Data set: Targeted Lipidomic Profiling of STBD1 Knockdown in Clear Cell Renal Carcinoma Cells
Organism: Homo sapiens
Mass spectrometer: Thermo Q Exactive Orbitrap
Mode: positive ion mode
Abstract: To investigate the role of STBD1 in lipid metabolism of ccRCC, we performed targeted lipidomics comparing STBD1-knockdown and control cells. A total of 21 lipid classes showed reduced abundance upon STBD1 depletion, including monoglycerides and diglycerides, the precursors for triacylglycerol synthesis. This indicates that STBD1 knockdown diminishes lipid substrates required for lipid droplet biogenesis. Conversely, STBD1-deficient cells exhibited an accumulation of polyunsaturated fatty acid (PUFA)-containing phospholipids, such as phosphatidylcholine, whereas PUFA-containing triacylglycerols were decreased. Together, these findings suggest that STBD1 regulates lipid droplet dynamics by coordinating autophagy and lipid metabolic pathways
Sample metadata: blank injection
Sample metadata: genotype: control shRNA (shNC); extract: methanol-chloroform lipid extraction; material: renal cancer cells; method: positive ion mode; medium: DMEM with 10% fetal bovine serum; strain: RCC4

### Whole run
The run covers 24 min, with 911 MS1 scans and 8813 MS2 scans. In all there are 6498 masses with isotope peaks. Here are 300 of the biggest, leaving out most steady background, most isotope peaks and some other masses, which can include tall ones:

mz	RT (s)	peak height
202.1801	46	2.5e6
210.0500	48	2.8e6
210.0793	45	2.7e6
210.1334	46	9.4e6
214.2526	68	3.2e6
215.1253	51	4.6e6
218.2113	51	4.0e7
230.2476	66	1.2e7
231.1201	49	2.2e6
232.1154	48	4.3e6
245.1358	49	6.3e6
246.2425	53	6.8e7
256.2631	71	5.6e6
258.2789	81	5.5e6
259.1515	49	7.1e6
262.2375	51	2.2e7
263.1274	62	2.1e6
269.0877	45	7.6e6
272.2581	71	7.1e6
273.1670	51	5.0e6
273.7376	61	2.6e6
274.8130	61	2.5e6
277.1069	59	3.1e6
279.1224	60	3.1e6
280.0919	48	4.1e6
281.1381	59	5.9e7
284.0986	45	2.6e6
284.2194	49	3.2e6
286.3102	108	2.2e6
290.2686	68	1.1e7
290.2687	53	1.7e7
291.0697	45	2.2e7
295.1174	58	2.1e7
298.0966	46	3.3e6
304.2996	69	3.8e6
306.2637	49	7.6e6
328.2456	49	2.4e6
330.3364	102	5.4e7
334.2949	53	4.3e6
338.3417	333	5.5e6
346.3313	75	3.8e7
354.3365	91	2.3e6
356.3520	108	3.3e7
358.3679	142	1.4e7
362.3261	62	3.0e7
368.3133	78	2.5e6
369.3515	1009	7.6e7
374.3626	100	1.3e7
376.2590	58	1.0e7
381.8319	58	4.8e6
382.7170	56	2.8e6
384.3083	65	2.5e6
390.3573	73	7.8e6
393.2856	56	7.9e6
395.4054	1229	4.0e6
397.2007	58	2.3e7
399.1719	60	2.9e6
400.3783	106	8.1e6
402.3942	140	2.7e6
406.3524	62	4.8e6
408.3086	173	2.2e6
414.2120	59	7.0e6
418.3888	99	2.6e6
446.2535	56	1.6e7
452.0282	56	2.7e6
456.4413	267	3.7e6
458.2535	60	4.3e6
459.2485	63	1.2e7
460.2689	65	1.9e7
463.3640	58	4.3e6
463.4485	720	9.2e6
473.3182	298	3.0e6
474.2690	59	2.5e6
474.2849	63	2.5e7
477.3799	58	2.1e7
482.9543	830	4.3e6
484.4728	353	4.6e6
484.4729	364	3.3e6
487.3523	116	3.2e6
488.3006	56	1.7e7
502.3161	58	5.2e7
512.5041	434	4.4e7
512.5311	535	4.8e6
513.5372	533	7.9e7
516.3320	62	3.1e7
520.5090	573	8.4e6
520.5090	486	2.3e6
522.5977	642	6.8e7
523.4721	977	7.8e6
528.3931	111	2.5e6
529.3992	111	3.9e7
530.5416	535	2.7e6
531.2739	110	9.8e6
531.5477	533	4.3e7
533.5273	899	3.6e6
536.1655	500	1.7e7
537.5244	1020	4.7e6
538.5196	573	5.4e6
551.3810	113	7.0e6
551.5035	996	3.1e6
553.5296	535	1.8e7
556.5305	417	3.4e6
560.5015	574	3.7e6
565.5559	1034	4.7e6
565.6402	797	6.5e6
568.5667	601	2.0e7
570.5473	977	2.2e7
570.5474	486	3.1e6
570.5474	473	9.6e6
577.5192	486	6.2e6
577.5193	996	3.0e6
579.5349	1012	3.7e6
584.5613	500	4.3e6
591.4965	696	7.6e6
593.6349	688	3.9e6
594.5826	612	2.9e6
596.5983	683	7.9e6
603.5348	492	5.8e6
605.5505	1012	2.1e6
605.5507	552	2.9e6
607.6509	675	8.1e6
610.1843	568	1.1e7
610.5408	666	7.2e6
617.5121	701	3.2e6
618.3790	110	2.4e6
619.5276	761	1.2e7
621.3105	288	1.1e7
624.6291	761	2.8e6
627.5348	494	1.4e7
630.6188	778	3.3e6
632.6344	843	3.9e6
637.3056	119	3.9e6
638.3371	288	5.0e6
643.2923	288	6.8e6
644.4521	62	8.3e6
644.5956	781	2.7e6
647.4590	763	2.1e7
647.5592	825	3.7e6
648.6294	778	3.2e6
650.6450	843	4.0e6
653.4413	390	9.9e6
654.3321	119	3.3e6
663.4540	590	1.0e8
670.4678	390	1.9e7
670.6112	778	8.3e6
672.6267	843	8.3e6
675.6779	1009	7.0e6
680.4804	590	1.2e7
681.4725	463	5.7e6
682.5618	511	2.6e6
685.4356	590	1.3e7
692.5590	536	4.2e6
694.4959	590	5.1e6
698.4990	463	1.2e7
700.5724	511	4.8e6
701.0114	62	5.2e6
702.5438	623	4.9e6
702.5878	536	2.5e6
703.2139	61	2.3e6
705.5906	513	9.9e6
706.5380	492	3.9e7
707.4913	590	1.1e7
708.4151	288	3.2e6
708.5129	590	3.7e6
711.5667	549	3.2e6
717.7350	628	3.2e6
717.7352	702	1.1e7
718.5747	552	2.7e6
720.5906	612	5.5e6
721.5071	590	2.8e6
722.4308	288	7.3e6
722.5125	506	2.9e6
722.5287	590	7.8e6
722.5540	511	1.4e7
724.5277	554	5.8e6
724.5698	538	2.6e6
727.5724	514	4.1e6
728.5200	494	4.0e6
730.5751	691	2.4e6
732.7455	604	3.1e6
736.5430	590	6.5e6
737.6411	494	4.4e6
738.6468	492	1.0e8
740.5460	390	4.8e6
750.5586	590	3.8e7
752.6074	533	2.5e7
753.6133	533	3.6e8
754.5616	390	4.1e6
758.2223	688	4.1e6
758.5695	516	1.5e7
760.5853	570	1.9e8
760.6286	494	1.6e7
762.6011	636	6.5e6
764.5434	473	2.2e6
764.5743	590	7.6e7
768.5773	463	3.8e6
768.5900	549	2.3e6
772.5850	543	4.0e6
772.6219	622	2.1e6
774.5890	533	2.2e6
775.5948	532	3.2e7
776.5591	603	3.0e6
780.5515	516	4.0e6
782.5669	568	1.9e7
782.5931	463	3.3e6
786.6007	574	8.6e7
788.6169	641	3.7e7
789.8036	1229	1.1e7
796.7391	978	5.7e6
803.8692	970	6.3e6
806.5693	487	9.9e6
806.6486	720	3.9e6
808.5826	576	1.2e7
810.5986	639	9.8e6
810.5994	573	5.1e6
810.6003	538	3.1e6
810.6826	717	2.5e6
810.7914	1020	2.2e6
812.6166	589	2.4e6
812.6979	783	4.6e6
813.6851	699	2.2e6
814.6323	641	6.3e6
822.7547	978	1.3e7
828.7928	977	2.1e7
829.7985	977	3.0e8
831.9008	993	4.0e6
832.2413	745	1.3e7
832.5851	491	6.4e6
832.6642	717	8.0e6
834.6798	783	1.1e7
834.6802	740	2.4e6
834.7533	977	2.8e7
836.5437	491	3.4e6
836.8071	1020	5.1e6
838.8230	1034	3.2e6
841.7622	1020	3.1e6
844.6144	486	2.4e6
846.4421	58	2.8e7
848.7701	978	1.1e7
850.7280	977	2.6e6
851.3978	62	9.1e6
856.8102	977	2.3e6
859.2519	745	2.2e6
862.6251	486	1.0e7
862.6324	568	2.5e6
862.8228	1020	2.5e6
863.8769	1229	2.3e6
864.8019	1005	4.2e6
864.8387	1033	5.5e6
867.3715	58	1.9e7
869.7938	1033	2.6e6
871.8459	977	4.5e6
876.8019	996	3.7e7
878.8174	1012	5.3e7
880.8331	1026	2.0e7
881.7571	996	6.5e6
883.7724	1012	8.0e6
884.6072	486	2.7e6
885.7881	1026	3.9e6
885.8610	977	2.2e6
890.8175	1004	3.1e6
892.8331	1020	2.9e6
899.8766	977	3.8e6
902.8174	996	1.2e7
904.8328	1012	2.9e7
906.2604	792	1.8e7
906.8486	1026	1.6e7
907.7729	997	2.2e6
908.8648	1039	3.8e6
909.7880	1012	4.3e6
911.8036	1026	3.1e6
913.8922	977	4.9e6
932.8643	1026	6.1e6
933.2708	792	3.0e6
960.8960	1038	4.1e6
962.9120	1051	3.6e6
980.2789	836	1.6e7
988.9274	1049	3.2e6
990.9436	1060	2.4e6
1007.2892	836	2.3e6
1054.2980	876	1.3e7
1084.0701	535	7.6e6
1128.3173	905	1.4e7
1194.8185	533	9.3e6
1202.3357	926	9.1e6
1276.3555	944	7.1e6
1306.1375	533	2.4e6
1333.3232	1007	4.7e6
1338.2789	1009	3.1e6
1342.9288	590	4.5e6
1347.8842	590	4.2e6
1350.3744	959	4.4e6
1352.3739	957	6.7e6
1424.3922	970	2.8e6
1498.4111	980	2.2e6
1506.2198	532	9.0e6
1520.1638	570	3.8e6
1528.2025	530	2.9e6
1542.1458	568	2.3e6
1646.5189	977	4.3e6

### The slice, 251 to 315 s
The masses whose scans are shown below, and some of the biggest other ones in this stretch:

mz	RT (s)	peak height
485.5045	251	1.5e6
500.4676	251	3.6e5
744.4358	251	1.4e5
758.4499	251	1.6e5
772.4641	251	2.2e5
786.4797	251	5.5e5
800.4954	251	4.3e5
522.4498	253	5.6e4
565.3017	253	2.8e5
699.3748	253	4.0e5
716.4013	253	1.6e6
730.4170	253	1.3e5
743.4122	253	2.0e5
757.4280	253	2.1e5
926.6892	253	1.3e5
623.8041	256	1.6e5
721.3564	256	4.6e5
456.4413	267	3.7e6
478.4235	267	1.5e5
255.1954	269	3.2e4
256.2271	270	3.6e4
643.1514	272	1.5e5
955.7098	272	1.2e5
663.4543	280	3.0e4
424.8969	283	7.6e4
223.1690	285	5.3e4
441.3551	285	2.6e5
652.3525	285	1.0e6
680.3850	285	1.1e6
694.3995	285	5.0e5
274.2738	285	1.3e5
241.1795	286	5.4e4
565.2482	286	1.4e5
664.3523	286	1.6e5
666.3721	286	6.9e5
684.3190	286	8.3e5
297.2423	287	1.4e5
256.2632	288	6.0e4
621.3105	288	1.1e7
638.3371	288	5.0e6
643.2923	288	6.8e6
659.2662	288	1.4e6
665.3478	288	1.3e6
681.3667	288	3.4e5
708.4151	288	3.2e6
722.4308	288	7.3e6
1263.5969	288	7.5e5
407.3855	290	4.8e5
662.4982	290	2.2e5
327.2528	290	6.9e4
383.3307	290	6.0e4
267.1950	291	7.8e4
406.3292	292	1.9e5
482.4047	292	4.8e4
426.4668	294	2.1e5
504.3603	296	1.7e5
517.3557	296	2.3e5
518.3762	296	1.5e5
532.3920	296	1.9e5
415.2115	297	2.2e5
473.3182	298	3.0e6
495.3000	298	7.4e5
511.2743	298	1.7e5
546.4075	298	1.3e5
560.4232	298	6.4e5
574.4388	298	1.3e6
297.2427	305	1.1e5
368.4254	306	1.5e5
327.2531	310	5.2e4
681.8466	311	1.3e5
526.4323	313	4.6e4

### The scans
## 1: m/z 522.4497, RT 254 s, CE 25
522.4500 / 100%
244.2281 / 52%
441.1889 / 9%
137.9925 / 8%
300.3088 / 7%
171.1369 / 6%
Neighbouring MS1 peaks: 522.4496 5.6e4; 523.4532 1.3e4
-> Ion formula probably C30H61NNaO4+. This ion alone may not settle the call.
Fragment ions: 244.2281: C14H30NO2+; 522.4500: precursor

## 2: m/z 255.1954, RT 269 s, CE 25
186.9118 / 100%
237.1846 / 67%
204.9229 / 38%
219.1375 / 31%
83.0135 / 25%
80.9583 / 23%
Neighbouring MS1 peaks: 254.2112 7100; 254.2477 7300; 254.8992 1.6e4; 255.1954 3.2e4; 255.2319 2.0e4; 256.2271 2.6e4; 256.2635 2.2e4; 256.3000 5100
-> Ion formula probably C15H27O3+. This ion alone may not settle the call. Some main peaks are unassigned, so the spectrum may be mixed. The spectrum may be mixed.

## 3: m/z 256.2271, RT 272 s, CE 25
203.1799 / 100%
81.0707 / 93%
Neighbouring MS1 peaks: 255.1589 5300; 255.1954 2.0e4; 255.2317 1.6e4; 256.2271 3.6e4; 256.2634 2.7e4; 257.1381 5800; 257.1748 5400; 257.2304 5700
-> Ion formula C15H30NO2+; adduct and structure open. A better scan would help confirm this. The spectrum may be mixed.
Fragment ions: 81.0707: C6H9+; 203.1799: C15H23+

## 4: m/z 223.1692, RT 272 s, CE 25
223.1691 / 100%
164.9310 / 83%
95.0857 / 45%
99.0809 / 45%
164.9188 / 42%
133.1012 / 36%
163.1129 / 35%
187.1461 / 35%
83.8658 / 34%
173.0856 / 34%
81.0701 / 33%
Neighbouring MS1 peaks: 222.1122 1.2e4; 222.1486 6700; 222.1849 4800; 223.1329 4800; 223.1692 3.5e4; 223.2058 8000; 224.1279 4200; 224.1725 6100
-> Ion formula probably C14H23O2+.

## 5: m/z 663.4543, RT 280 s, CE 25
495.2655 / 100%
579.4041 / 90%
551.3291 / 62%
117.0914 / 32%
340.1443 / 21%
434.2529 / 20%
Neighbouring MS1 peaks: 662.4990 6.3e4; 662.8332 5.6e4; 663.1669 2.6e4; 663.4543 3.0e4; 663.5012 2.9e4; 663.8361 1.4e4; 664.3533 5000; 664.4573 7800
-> Ion formula C42H64O4P+; adduct and structure open. A better scan would help confirm this. The spectrum may be mixed.

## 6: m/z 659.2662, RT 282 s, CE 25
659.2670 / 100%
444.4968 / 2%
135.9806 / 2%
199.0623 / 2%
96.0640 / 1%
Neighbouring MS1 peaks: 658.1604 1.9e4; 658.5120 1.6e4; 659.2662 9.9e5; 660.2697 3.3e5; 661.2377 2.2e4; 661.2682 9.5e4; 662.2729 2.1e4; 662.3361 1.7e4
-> Ion formula probably C33H50KO7P2+. This ion alone may not settle the call.

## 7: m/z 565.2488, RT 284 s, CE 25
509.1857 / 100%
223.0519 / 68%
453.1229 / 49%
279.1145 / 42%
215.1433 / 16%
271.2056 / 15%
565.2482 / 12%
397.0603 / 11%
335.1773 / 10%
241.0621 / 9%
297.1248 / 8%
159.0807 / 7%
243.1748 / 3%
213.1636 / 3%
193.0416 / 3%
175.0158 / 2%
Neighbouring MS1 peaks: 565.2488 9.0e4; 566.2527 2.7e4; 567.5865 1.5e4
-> Ion formula probably C29H43O7P2+.

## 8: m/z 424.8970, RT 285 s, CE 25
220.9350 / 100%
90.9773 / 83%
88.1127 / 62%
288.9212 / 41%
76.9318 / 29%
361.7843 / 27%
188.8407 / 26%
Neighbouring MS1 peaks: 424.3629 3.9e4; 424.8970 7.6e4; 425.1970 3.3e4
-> Likely inorganic or metal-containing ion.

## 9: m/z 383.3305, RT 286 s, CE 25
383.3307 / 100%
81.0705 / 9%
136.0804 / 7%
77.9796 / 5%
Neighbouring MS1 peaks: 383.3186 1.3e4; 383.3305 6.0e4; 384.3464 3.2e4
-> Ion formula probably C27H43O+. A better scan would help confirm this.

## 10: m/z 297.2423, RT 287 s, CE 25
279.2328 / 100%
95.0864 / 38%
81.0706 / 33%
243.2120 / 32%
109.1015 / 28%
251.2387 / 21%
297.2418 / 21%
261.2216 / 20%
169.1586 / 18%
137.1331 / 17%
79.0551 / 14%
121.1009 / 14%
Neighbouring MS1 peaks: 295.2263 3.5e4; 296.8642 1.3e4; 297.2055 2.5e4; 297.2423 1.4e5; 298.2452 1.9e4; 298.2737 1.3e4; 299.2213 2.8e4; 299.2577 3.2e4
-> Ion formula C18H33O3+; adduct and structure open.
Fragment ions: 79.0551: C6H7+; 81.0706: C6H9+; 95.0864: C7H11+; 109.1015: C8H13+; 121.1009: C9H13+; 137.1331: C10H17+; 243.2120: C18H27+; 251.2387: C17H31O+; 279.2328: C18H31O2+; 297.2418: precursor

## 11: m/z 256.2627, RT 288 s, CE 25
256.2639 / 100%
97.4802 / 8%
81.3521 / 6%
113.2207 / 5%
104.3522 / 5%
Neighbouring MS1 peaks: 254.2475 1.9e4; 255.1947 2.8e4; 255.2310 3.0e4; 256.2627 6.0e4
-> Ion formula probably C16H34NO+. A better scan would help confirm this.

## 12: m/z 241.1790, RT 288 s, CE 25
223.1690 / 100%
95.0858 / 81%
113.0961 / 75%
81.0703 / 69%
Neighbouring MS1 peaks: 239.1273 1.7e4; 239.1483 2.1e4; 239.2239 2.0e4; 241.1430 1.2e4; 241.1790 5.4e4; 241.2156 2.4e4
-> Ion formula C14H25O3+; adduct and structure open.
Fragment ions: 81.0703: C6H9+; 95.0858: C7H11+; 113.0961: C7H13O+

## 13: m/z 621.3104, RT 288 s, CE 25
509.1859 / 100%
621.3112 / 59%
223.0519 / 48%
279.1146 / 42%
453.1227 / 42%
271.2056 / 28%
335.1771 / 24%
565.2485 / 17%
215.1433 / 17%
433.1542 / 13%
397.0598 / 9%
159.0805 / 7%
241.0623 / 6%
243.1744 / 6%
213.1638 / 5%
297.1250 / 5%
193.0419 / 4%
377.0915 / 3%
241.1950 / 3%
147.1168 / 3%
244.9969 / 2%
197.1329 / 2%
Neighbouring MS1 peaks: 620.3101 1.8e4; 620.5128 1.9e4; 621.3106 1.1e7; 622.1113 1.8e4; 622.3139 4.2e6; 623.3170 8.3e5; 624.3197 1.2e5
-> Elutes with scan 6, and together they fit one molecule, C33H50O7P2, as [M+K]+ there and [M+H]+ here. That would make the ion C33H51O7P2+.

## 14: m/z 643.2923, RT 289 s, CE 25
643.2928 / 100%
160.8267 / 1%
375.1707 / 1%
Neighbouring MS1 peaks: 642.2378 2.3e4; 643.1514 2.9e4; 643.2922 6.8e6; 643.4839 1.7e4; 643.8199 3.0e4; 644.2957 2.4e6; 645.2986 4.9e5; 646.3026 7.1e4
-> Comes out with scan 6, and the two masses fit one molecule, C33H50O7P2, as [M+K]+ there and [M+Na]+ here. The ion is then C33H50NaO7P2+.

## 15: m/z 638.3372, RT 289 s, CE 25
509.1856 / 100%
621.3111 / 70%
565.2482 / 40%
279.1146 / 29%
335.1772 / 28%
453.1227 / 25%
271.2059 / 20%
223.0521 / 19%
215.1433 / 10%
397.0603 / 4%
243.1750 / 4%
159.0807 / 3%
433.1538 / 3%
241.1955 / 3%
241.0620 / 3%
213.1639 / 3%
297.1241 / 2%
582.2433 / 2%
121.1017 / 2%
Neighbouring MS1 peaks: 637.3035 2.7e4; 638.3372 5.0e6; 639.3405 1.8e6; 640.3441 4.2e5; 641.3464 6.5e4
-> Elutes with scan 6, and together they fit one molecule, C33H50O7P2, as [M+K]+ there and [M+NH4]+ here. The ion is then C33H54NO7P2+.

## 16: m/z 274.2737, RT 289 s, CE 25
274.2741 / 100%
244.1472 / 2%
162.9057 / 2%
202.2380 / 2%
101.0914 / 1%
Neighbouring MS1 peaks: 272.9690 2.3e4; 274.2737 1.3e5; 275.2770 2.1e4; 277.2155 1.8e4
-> Ion formula probably C16H36NO2+.

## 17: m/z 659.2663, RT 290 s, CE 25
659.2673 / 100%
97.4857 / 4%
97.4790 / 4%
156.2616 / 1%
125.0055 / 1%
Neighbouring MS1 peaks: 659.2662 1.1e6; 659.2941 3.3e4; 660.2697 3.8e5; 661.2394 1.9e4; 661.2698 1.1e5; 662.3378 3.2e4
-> Ion formula C33H50KO7P2+; adduct and structure open. This ion alone may not settle the call.

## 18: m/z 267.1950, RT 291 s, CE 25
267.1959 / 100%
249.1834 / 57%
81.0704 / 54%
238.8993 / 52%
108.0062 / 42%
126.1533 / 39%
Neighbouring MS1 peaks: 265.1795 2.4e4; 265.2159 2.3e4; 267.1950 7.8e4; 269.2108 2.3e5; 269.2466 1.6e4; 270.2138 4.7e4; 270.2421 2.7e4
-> Ion formula probably C16H27O3+. A better scan would help confirm this.

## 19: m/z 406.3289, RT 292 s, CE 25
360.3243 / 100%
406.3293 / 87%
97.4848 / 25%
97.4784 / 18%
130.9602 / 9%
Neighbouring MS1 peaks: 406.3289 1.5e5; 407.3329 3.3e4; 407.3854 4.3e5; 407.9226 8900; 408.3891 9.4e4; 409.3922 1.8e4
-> Ion formula probably C23H45NNaO3+. A better scan would help confirm this.

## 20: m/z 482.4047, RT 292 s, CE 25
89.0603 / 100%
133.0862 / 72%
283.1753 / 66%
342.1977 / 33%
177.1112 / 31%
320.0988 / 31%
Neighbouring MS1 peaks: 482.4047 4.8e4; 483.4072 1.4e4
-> C25H56NO7+; most likely C25H52O7 as [M+NH4]+. No structure assigned. Class: Organooxygen compounds.
Ranked candidates for C25H52O7 [M+NH4]+: CCCCCCCCCCCCCOCCOCCOCCOCCOCCOCCO 28%; CCCCCCCCCCCC(C)OCCOCCOCCOCCOCCOCCO (in silico) 6%; not listed 66%

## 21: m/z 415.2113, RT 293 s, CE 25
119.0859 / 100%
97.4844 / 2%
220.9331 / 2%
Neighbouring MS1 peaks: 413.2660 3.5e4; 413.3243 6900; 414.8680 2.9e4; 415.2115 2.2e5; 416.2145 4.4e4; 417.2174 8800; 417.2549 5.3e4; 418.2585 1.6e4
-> Ion formula probably C24H31O6+.
Fragment ions: 119.0859: C9H11+

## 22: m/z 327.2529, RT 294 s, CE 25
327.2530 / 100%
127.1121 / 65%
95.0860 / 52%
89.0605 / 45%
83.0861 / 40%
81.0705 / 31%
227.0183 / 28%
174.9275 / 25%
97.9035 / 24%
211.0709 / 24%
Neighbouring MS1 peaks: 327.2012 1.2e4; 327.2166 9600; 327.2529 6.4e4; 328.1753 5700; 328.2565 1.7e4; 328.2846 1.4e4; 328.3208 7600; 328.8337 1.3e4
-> Ion formula C19H35O4+; adduct and structure open.
Fragment ions: 81.0705: C6H9+; 83.0861: C6H11+; 95.0860: C7H11+; 127.1121: C8H15O+; 327.2530: precursor

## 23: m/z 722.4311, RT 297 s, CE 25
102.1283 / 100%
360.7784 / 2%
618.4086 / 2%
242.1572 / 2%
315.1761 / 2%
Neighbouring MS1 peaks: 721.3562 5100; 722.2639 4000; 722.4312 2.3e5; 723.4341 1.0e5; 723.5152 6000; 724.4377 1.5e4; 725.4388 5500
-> By mass alone: 102.1283 C6H16N+. Tentative formulas, best first: C39H66NO7P2+ 0.62. If right, neutral C39H65NO7P2, [M+H]+. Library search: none.

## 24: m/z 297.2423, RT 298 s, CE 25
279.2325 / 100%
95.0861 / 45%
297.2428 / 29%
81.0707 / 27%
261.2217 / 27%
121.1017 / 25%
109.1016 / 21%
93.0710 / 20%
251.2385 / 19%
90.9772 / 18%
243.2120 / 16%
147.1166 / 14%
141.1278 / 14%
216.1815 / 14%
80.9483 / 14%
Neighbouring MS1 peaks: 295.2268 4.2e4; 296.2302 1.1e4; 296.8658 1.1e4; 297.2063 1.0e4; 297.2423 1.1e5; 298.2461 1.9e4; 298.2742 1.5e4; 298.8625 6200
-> Ion formula C18H33O3+; adduct and structure open.
Fragment ions: 81.0707: C6H9+; 93.0710: C7H9+; 95.0861: C7H11+; 109.1016: C8H13+; 121.1017: C9H13+; 141.1278: C9H17O+; 243.2120: C18H27+; 251.2385: C17H31O+; 279.2325: C18H31O2+; 297.2428: precursor

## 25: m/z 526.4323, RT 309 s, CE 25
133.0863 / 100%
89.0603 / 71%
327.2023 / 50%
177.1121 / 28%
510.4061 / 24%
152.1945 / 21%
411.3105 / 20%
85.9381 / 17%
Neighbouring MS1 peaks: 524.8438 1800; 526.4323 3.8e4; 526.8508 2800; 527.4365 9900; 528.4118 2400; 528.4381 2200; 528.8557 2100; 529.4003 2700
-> C27H60NO8+; most likely C27H56O8 as [M+NH4]+. No structure assigned. Class: Organooxygen compounds.
Fragment ions: 327.2023: C14H31O8+
Ranked candidates for C27H56O8 [M+NH4]+: CCCCCCCCCCCCCOCCOCCOCCOCCOCCOCCOCCO 19%; CCCCCCCCCCCC(C)OCCOCCOCCOCCOCCOCCOCCO (in silico) 10%; not listed 71%

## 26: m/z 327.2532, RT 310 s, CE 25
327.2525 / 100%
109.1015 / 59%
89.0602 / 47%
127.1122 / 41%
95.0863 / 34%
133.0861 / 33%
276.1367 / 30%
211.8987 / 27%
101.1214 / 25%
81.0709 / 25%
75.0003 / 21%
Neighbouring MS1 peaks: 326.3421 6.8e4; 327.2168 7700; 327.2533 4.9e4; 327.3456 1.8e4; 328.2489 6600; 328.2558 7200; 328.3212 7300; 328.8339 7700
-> Ion formula C19H35O4+; adduct and structure open.
Fragment ions: 81.0709: C6H9+; 95.0863: C7H11+; 109.1015: C8H13+; 127.1122: C8H15O+; 327.2525: precursor

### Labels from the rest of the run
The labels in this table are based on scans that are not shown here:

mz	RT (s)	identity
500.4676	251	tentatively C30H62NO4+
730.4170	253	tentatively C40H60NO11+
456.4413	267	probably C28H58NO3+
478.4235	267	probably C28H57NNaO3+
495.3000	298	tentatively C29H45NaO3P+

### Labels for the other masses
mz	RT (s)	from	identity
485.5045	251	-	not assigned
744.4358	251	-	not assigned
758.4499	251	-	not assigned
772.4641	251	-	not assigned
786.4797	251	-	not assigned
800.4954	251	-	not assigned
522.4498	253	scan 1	tentatively C30H61NNaO4+
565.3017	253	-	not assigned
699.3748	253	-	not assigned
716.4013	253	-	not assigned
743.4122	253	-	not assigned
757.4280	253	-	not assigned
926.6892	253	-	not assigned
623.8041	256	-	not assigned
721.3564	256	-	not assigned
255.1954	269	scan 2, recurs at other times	tentatively C15H27O3+ (the spectrum may be mixed) (perhaps background, or a peak's tail)
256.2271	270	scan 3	probably C15H30NO2+ (the spectrum may be mixed)
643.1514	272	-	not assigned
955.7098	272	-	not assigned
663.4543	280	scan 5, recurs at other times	probably C42H64O4P+ (the spectrum may be mixed) (perhaps background, or a peak's tail)
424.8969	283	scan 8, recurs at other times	probably an inorganic or metal-containing ion (perhaps background, or a peak's tail)
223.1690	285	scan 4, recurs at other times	tentatively C14H23O2+ (perhaps background, or a peak's tail)
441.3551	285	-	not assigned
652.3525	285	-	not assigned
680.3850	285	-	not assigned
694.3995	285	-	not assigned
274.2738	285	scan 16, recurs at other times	tentatively C16H36NO2+ (perhaps background, or a peak's tail)
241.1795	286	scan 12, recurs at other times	C14H25O3+ (perhaps background, or a peak's tail)
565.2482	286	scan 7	tentatively C29H43O7P2+
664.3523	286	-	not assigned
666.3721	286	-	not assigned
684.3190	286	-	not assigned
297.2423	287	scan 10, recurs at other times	C18H33O3+ (perhaps background, or a peak's tail)
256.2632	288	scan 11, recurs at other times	tentatively C16H34NO+ (perhaps background, or a peak's tail)
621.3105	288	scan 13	probably C33H51O7P2+, which with 643.2923, 638.3371, 659.2662 and 1263.5969 fits [M+H]+ of C33H50O7P2
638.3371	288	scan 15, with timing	probably [M+NH4]+ of the molecule that gives 621.3105 (C33H50O7P2)
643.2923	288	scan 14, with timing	probably [M+Na]+ of the molecule that gives 621.3105 (C33H50O7P2)
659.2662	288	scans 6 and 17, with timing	probably [M+K]+ of the molecule that gives 621.3105 (C33H50O7P2)
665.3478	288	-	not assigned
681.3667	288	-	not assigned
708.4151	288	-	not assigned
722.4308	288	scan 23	not assigned
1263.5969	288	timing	probably [2M+Na]+ of the molecule that gives 621.3105 (C33H50O7P2)
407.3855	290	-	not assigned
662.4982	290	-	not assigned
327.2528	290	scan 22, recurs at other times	C19H35O4+ (perhaps background, or a peak's tail)
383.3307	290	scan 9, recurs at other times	tentatively C27H43O+ (perhaps background, or a peak's tail)
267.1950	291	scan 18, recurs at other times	tentatively C16H27O3+ (perhaps background, or a peak's tail)
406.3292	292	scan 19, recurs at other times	tentatively C23H45NNaO3+ (perhaps background, or a peak's tail)
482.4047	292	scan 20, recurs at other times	probably C25H52O7 [M+NH4]+ (perhaps background, or a peak's tail)
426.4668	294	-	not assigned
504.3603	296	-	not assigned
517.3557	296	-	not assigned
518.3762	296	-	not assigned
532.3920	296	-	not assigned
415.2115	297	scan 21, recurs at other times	tentatively C24H31O6+ (perhaps background, or a peak's tail)
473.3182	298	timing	probably [M+H]+ of the molecule that gives 495.3000 (tentatively C29H45O3P)
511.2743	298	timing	probably [M+K]+ of the molecule that gives 495.3000 (tentatively C29H45O3P)
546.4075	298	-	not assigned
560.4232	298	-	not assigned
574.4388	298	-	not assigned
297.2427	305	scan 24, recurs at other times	C18H33O3+ (perhaps background, or a peak's tail)
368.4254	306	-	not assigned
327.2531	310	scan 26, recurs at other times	C19H35O4+ (perhaps background, or a peak's tail)
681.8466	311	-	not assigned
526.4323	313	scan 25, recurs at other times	probably C27H56O8 [M+NH4]+ (perhaps background, or a peak's tail)

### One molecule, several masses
- At 288 s, 5 masses probably come from one molecule, C33H50O7P2: 621.3105 [M+H]+, 643.2923 [M+Na]+, 638.3371 [M+NH4]+, 659.2662 [M+K]+ and 1263.5969 [2M+Na]+.
- At 298 s, 3 masses probably come from one molecule, C29H45O3P: 495.3000 [M+Na]+, 473.3182 [M+H]+ and 511.2743 [M+K]+.